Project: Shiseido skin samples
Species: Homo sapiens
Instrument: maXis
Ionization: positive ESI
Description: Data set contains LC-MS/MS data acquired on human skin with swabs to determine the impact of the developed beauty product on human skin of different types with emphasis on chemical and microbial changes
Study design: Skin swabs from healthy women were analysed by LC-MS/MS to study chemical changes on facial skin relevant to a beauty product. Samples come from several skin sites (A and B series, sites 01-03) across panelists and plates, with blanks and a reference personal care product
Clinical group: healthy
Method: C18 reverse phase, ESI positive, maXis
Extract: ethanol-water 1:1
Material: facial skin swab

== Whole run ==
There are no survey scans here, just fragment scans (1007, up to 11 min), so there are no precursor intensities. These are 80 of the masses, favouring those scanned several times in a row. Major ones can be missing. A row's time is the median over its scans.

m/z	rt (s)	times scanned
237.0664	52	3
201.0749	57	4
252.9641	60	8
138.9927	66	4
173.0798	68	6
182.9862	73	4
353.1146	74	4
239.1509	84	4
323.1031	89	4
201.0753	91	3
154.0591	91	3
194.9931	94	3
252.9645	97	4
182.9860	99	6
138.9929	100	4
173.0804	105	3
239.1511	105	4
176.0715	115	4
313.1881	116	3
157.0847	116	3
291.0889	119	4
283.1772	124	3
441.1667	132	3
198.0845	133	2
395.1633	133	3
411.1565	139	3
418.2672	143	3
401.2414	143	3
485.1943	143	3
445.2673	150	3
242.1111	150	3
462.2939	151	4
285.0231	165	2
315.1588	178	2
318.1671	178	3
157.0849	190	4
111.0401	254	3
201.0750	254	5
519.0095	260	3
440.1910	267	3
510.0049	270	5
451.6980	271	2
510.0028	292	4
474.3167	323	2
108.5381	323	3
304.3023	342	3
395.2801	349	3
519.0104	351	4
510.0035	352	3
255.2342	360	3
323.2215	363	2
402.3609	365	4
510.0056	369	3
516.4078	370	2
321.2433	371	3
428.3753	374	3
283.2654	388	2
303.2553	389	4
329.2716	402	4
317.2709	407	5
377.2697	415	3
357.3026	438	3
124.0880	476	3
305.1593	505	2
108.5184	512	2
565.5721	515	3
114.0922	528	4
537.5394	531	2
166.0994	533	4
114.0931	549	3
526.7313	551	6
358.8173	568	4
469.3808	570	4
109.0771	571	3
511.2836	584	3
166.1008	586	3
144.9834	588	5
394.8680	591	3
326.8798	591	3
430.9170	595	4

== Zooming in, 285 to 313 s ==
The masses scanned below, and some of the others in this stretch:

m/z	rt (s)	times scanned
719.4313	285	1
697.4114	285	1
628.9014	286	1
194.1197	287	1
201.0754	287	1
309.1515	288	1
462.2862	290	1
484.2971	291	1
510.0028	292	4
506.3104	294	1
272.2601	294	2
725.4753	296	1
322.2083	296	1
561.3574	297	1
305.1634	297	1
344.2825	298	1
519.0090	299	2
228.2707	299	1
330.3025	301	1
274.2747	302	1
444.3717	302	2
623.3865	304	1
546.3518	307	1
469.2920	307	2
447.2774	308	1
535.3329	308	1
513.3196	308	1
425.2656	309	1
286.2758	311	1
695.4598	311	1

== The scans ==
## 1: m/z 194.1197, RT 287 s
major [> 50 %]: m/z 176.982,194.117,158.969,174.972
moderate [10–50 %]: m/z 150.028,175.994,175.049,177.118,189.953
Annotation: Likely inorganic or metal-containing ion. (p = 0.80)

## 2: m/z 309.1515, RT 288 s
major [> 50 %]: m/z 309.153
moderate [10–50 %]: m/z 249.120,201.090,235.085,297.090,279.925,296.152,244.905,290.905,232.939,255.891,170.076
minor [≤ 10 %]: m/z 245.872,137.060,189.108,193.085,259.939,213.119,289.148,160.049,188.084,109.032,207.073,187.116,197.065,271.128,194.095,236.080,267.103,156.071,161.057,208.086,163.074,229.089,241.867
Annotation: Precursor loses HF to 289.148, C3H6 to 267.103.

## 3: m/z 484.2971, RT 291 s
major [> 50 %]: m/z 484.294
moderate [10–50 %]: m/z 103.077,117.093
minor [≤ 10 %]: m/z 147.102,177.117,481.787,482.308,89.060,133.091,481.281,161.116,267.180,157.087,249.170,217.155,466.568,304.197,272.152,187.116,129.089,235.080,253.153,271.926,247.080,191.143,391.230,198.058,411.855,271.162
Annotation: Small ions: 103.077 C5H11O2+, 89.060 C4H9O2+. Possible markers: 89.060 (polyethylene glycol unit).

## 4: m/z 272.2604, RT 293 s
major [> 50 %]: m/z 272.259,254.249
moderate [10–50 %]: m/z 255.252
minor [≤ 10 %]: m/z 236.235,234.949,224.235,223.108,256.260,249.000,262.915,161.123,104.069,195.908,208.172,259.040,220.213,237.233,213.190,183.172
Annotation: Ion C16H34NO2+, likely [M+H]+ of C16H33NO2; structure open. A better scan would help confirm this. (p = 0.91).
Fragment ions:
- m/z 236.235 C16H30N+ loss of 2 H2O
- m/z 254.249 C16H32NO+ loss of H2O
- m/z 272.259 C16H34NO2+ (precursor)

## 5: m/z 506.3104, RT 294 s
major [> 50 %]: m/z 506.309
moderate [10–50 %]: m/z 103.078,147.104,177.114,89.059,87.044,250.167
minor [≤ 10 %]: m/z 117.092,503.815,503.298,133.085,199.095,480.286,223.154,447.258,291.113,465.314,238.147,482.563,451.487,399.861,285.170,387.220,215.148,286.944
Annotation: Small ions: 89.059 C4H9O2+, 87.044 C4H7O2+. Possible markers: 89.059 (polyethylene glycol unit).

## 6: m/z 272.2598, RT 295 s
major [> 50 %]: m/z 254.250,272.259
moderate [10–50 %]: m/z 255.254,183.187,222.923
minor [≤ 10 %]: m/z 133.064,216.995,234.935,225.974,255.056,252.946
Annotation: Best ion formula, uncertain: C16H34NO2+. (p = 0.77).
Chance of each structure for C16H33NO2 [M+H]+:
- 3-dehydrohexadecasphinganine, CCCCCCCCCCCCCC(=O)C(N)CO 17%
- none of these 83%
Fragment ions:
- m/z 254.250 C16H32NO+ loss of H2O
- m/z 272.259 C16H34NO2+ (precursor)

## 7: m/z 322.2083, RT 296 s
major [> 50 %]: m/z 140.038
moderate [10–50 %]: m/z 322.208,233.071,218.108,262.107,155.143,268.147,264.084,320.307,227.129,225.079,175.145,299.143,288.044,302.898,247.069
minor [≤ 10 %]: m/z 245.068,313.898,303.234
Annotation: Best ion formula, uncertain: C15H32NO4S+. A better scan would help confirm this.

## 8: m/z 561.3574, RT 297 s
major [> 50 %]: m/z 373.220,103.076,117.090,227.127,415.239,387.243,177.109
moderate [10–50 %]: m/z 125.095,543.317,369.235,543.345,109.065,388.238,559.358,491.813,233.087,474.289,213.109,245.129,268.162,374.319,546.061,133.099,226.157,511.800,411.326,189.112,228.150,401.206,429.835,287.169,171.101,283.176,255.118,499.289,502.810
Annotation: Precursor loses H2O to 543.345. Candidate ion formulas, none certain: C31H49N2O7+ 0.10.

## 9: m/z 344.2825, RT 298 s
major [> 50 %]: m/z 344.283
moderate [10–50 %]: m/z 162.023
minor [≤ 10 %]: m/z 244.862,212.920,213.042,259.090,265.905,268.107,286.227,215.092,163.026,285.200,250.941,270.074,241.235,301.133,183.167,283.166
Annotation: Best ion formula, uncertain: C19H38NO4+. A better scan would help confirm this.

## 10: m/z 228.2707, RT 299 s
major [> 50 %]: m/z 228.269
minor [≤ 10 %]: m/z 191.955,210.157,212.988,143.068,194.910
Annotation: Best ion formula, uncertain: C15H34N+. A better scan would help confirm this.

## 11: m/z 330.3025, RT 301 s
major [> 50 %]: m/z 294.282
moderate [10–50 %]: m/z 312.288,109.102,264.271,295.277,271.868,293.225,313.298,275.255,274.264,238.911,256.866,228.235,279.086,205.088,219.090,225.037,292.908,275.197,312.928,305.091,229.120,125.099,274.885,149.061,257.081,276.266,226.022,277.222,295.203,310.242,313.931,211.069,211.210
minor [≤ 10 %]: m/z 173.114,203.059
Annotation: Best ion formula, uncertain: C19H40NO3+. Some main peaks are unassigned, so the spectrum may be mixed.

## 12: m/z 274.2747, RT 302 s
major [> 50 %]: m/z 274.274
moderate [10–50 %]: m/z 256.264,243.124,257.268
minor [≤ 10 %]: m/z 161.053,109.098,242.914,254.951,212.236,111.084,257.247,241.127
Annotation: Best ion formula, uncertain: C16H36NO2+.

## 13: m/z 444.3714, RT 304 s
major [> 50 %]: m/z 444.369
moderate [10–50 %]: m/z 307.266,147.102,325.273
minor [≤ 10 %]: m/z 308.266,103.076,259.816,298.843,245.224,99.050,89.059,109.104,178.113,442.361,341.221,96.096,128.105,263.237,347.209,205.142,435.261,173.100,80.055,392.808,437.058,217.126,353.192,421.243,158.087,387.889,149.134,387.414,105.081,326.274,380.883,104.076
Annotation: Small ions: 149.134 C11H17+, 89.059 C4H9O2+.

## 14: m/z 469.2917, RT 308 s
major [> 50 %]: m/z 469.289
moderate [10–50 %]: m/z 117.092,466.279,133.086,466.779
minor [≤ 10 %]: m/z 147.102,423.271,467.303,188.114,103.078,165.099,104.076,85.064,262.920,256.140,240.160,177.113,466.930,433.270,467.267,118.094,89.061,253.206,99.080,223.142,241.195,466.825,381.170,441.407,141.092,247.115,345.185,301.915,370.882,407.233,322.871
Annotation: Precursor loses 2 H2O to 433.270. Small ions: 89.061 C4H9O2+. Possible markers: 89.061 (polyethylene glycol unit).

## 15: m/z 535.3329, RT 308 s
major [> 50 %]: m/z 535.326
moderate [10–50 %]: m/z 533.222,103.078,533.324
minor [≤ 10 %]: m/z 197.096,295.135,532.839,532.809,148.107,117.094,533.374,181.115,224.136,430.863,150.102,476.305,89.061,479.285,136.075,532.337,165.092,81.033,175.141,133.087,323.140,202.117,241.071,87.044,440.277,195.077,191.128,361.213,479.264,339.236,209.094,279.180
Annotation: Small ions: 89.061 C4H9O2+, 87.044 C4H7O2+. Possible markers: 89.061 (polyethylene glycol unit).

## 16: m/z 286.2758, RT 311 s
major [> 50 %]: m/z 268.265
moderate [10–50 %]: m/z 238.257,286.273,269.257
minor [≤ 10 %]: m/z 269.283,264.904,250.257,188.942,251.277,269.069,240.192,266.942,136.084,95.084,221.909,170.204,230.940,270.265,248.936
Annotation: Ion C17H36NO2+, likely [M+H]+ of C17H35NO2; structure open. A better scan would help confirm this. (p = 0.76).
Fragment ions:
- m/z 268.265 C17H34NO+ loss of H2O
- m/z 286.273 C17H36NO2+ (precursor)

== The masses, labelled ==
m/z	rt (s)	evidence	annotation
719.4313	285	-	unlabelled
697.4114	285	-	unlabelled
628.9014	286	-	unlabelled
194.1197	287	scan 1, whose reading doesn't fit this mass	unlabelled
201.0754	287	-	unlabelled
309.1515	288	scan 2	unlabelled
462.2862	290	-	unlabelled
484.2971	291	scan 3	unlabelled
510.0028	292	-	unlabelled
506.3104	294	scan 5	unlabelled
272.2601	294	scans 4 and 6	probably C16H33NO2 [M+H]+
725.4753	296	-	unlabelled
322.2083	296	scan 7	tentatively C15H32NO4S+
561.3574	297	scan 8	unlabelled
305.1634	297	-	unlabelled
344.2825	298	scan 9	tentatively C19H38NO4+
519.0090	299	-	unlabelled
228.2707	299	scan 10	tentatively C15H34N+
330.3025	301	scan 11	tentatively C19H40NO3+ (the spectrum may be mixed)
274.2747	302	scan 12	tentatively C16H36NO2+
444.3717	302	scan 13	unlabelled
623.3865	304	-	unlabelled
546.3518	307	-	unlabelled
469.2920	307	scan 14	unlabelled
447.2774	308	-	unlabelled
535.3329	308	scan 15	unlabelled
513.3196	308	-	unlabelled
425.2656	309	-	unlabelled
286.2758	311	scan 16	probably C17H35NO2 [M+H]+
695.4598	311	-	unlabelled